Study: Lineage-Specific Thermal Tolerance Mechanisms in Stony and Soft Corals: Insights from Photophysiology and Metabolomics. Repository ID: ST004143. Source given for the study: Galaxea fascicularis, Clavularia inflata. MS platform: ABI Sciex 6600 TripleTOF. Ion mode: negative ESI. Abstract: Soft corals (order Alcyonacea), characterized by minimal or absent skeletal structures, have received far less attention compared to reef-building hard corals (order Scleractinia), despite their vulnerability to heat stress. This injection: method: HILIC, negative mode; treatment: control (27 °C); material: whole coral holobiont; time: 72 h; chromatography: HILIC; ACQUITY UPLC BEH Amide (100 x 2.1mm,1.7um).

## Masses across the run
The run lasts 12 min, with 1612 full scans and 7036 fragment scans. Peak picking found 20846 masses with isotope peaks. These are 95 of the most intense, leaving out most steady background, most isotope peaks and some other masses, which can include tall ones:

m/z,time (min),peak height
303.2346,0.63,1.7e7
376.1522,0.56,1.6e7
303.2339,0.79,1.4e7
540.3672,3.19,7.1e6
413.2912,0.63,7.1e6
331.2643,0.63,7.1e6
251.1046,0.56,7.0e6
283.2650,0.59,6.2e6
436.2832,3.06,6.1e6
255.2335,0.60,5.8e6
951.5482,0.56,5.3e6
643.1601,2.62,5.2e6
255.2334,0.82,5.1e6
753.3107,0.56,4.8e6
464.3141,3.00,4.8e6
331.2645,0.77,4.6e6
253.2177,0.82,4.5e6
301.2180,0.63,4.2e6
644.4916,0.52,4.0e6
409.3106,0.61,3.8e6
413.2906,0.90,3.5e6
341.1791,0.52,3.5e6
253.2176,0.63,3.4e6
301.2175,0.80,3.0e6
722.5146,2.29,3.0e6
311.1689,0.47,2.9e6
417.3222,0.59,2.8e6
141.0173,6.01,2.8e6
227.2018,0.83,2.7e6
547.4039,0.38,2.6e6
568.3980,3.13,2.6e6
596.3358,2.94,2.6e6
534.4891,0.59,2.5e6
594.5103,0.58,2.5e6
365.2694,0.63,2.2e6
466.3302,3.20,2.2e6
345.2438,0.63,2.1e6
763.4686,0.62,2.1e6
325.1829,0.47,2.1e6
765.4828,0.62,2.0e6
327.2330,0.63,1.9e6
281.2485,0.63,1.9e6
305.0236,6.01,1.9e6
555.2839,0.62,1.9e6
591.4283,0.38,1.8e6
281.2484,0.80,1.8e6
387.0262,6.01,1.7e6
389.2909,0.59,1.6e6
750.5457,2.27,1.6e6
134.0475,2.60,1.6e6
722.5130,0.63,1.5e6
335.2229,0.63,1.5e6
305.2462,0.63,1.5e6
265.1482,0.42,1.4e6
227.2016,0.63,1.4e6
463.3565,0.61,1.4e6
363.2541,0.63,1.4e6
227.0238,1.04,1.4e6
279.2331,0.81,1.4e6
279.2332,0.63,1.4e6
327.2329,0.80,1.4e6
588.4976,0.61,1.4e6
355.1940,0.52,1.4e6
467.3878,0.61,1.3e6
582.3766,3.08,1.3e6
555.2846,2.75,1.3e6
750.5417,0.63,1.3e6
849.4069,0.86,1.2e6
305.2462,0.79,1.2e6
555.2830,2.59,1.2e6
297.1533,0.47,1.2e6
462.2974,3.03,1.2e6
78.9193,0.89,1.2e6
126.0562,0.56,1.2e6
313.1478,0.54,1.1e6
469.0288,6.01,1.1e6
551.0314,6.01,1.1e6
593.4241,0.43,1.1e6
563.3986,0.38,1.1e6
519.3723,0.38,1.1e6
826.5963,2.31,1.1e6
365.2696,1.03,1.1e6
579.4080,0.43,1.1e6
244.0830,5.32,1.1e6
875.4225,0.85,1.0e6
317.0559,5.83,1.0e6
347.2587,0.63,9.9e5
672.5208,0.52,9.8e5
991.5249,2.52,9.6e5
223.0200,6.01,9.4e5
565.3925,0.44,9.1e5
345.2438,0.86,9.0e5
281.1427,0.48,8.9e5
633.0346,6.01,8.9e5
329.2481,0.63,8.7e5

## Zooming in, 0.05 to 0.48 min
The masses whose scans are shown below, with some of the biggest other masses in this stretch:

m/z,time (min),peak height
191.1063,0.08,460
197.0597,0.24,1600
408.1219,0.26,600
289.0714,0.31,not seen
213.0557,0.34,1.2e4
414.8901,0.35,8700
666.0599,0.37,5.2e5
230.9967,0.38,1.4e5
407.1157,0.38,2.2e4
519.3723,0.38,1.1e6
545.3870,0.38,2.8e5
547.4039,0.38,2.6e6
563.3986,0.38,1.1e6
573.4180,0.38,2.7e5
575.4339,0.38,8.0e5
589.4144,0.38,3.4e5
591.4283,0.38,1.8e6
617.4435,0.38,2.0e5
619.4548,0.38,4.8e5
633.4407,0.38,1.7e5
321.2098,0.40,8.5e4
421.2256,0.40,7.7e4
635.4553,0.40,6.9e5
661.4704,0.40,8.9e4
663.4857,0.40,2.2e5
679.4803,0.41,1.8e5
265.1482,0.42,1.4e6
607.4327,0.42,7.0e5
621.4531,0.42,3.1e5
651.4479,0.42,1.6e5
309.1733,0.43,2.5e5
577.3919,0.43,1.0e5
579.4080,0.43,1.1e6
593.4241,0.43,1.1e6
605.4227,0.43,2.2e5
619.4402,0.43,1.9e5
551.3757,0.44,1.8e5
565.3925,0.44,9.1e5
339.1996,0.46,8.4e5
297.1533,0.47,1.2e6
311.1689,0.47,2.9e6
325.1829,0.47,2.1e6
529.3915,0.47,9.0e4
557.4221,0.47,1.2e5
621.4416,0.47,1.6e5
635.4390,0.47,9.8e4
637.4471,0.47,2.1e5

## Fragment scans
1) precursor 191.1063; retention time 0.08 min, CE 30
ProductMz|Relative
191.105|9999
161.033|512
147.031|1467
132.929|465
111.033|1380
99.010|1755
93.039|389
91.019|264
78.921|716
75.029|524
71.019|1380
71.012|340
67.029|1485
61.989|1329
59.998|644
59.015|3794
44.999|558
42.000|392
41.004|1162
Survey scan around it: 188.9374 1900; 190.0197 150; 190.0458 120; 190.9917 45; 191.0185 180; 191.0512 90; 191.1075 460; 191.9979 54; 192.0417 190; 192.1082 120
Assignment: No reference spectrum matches. No formula scored well. Small ions: 59.015 C2H3O2-, 41.004 C2HO-.

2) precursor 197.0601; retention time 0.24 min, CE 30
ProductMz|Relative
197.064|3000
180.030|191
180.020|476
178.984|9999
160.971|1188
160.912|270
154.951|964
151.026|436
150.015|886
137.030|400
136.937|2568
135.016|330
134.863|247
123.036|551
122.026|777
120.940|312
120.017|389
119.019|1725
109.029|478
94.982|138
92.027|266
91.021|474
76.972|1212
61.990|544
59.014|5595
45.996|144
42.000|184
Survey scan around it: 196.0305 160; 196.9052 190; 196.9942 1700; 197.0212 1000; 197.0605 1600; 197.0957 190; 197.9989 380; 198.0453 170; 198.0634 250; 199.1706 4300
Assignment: Ion C13H9O2-, likely [M-H]- of C13H10O2; structure open. Some main peaks are unassigned, so the spectrum may be mixed. The spectrum may be mixed.

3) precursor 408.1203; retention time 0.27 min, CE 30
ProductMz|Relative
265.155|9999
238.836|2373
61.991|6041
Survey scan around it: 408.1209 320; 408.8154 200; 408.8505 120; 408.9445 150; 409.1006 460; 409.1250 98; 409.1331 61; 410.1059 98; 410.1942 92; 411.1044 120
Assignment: Ion formula probably C20H23O7S-. The selected precursor is its M+1 isotope peak.

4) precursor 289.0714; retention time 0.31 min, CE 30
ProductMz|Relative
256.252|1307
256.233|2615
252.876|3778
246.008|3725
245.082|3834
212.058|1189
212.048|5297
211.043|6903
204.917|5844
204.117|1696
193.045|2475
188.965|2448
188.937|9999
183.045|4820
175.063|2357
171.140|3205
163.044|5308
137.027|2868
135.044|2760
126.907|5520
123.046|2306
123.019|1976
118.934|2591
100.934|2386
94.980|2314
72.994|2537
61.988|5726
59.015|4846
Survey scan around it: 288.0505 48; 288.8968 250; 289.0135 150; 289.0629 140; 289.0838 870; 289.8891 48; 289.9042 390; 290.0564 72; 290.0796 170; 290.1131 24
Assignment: Ion formula probably C15H13O6-.

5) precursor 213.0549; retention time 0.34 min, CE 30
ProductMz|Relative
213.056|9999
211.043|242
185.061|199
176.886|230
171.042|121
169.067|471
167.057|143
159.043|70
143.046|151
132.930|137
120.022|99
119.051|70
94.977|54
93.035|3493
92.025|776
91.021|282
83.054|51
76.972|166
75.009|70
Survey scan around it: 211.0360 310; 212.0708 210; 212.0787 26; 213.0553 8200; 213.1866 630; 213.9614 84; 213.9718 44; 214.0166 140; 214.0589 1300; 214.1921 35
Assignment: Ion C13H9O3-, likely [M-H]- of C13H10O3; structure open. Class: Benzene and substituted derivatives. A better scan would help confirm this.
Annotated peaks:
- 93.035: C6H5O-
- 169.067: C12H9O- (CO2 lost)
- 185.061: C12H9O2- (CO lost)
- 213.056: precursor
Structure candidates for C13H10O3 [M-H]-, most likely first:
- 3-Phenoxybenzoic acid, O=C(O)c1cccc(Oc2ccccc2)c1 0.35
- 4-phenoxybenzoic acid, O=C(O)c1ccc(Oc2ccccc2)cc1 0.09
- 2-Phenoxybenzoic acid, O=C(O)c1ccccc1Oc1ccccc1 0.04
- other 0.52

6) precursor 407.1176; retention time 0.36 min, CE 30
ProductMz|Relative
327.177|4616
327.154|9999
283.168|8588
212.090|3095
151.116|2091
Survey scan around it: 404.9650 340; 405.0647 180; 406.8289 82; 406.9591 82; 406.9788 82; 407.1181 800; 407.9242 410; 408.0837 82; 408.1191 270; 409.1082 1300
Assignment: Ion formula probably C20H23O7S-. A better scan would help confirm this. Some main peaks are unassigned, so the spectrum may be mixed.

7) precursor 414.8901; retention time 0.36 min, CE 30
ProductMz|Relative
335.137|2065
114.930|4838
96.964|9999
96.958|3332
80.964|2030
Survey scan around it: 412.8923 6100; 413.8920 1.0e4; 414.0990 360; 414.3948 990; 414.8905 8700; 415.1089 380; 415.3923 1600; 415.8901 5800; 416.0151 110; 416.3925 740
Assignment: Likely inorganic or metal-containing ion. A better scan would help confirm this.

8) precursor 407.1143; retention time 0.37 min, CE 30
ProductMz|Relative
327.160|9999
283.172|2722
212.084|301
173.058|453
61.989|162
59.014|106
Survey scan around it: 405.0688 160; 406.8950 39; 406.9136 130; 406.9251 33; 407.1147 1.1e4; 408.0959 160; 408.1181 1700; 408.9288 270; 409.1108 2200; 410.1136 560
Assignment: Ion C20H23O7S-, likely [M-H]- of C20H24O7S; structure open.
Annotated peaks:
- 327.160: C20H23O4- (SO3 lost)

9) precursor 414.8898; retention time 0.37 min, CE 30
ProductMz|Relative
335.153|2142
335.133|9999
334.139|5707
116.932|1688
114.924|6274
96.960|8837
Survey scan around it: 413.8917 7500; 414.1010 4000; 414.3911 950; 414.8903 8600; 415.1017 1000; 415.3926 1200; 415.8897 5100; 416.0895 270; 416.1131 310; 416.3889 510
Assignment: Likely inorganic or metal-containing ion. A better scan would help confirm this.

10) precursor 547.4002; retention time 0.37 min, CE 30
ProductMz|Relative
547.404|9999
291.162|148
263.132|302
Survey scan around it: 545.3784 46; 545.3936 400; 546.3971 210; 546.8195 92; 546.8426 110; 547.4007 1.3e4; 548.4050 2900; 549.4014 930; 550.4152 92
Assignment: Ion formula probably C33H55O6-. Another ion of the same compound would help confirm this.

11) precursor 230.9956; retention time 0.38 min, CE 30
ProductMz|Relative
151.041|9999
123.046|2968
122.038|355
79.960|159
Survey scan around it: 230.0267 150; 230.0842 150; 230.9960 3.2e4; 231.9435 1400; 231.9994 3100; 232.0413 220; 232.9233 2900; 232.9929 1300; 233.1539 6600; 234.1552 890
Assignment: Ion C8H7O6S-, likely [M-H]- of C8H8O6S; structure open. Class: Organic sulfuric acids and derivatives.
Annotated peaks:
- 123.046: C7H7O2-
- 151.041: C8H7O3- (SO3 lost)

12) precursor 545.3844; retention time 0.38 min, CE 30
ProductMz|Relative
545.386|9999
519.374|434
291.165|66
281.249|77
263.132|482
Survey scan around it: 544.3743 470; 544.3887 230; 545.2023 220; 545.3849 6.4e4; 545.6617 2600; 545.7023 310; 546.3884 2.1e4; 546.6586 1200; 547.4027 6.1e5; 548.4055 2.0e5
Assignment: Ion formula probably C33H53O6-. A better scan would help confirm this.

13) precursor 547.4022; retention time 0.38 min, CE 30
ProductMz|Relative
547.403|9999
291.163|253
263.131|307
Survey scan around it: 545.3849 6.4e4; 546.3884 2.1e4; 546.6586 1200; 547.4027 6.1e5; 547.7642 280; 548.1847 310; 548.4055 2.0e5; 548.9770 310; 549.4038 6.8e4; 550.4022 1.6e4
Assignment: Ion formula probably C33H55O6-. A better scan would help confirm this.

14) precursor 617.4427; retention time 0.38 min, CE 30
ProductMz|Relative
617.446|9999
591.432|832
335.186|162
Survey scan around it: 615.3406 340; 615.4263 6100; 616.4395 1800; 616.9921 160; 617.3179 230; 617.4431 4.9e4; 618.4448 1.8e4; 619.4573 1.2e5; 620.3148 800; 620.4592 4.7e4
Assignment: Ion formula probably C37H61O7-. Another ion of the same compound would help confirm this.

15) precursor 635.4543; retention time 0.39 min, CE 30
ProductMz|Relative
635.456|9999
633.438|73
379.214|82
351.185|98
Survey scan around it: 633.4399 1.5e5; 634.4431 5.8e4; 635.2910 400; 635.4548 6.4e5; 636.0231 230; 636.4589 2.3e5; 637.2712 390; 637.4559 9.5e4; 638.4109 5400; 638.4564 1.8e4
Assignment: Ion formula probably C37H63O8-. Another ion of the same compound would help confirm this.

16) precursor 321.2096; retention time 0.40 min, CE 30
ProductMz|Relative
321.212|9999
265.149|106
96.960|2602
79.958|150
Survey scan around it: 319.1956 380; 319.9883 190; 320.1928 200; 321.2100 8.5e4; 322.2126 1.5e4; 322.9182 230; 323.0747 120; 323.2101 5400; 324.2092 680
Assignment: Tentatively Hexadecyl sulfate, CCCCCCCCCCCCCCCCOS(=O)(=O)O or a related isomer (C16H34O4S, [M-H]-). Class: Organic sulfuric acids and derivatives.
Annotated peaks:
- 96.960: HO4S-
- 265.149: C12H25O4S- (C4H8 lost)
- 321.212: precursor
Structure candidates for C16H34O4S [M-H]-, most likely first:
- Hexadecyl sulfate, CCCCCCCCCCCCCCCCOS(=O)(=O)O 0.40
- 2-hexyldecyl hydrogen sulfate, CCCCCCCCC(CCCCCC)COS(=O)(=O)O 0.05
- 13-methylpentadecyl hydrogen sulfate, CCC(C)CCCCCCCCCCCCOS(=O)(=O)O 0.04
- 8-methylpentadecyl hydrogen sulfate, CCCCCCCC(C)CCCCCCCOS(=O)(=O)O 0.04
- 4-methylpentadecyl hydrogen sulfate, CCCCCCCCCCCC(C)CCCOS(=O)(=O)O 0.04
- other 0.43

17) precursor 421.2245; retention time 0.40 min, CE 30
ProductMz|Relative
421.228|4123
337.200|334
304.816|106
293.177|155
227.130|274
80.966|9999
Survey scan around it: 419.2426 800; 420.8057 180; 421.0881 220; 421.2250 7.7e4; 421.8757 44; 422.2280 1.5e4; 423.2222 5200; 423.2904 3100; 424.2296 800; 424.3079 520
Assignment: [M-H]- of C20H38O7S; best candidate, uncertain: Docusate, CCCCC(CC)COC(=O)CC(C(=O)OCC(CC)CCCC)S(=O)(=O)O. Class: Fatty Acyls.
Annotated peaks:
- 80.966: HO3S-
- 421.228: precursor
Structure candidates for C20H38O7S [M-H]-, most likely first:
- Docusate, CCCCC(CC)COC(=O)CC(C(=O)OCC(CC)CCCC)S(=O)(=O)O 0.52
- CC(COC(=O)CC(C(=O)OCC(C)CC(C)(C)C)S(=O)(=O)O)CC(C)(C)C 0.09
- 1,4-dioctoxy-1,4-dioxobutane-2-sulfonic acid, CCCCCCCCOC(=O)CC(C(=O)OCCCCCCCC)S(=O)(=O)O 0.08
- 1,4-di(octan-4-yloxy)-1,4-dioxobutane-2-sulfonic acid, CCCCC(CCC)OC(=O)CC(C(=O)OC(CCC)CCCC)S(=O)(=O)O 0.05
- 1,4-di(octan-2-yloxy)-1,4-dioxobutane-2-sulfonic acid, CCCCCCC(C)OC(=O)CC(C(=O)OC(C)CCCCCC)S(=O)(=O)O 0.04
- other 0.22

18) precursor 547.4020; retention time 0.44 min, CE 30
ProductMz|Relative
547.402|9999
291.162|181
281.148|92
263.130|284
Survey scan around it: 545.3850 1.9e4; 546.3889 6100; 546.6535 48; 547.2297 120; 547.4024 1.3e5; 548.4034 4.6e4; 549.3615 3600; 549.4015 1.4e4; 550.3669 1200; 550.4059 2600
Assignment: Ion formula probably C33H55O6-. A better scan would help confirm this.
Annotated peaks:
- 263.130: C15H19O4-
- 547.402: precursor

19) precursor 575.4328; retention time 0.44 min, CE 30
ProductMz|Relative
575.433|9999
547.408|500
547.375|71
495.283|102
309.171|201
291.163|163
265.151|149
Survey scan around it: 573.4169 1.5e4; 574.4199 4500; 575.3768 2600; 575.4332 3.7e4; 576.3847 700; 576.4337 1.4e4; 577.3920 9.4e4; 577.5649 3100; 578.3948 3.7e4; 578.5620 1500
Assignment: Ion formula probably C35H59O6-.

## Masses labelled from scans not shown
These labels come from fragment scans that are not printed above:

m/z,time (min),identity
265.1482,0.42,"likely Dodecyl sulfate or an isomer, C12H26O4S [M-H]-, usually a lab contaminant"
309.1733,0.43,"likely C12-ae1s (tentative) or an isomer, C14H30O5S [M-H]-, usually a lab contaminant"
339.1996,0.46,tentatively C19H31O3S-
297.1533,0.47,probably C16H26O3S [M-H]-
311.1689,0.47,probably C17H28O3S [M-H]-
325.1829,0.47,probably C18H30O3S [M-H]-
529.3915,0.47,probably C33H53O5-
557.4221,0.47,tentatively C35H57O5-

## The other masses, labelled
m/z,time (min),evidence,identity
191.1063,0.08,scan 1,no label
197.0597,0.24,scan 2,probably C13H10O2 [M-H]- (the spectrum may be mixed)
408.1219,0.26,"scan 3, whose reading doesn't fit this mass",no label
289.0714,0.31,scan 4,"tentatively C15H13O6- (not in the survey scan, so doubtful)"
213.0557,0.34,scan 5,probably C13H10O3 [M-H]-
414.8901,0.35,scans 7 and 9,probably an inorganic or metal-containing ion
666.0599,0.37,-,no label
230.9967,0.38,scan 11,probably C8H8O6S [M-H]-
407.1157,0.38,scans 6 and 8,probably C20H24O7S [M-H]-
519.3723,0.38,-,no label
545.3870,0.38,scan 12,tentatively C33H53O6-
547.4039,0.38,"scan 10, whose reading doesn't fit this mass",no label
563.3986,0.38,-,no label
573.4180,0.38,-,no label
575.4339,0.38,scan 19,tentatively C35H59O6-
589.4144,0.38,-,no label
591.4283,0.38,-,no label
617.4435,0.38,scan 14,tentatively C37H61O7-
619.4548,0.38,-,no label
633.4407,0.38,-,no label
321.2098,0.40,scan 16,"tentatively Hexadecyl sulfate or an isomer, C16H34O4S [M-H]-, usually a lab contaminant"
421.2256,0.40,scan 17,"tentatively Docusate, C20H38O7S [M-H]-, usually a lab contaminant"
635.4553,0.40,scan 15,tentatively C37H63O8-
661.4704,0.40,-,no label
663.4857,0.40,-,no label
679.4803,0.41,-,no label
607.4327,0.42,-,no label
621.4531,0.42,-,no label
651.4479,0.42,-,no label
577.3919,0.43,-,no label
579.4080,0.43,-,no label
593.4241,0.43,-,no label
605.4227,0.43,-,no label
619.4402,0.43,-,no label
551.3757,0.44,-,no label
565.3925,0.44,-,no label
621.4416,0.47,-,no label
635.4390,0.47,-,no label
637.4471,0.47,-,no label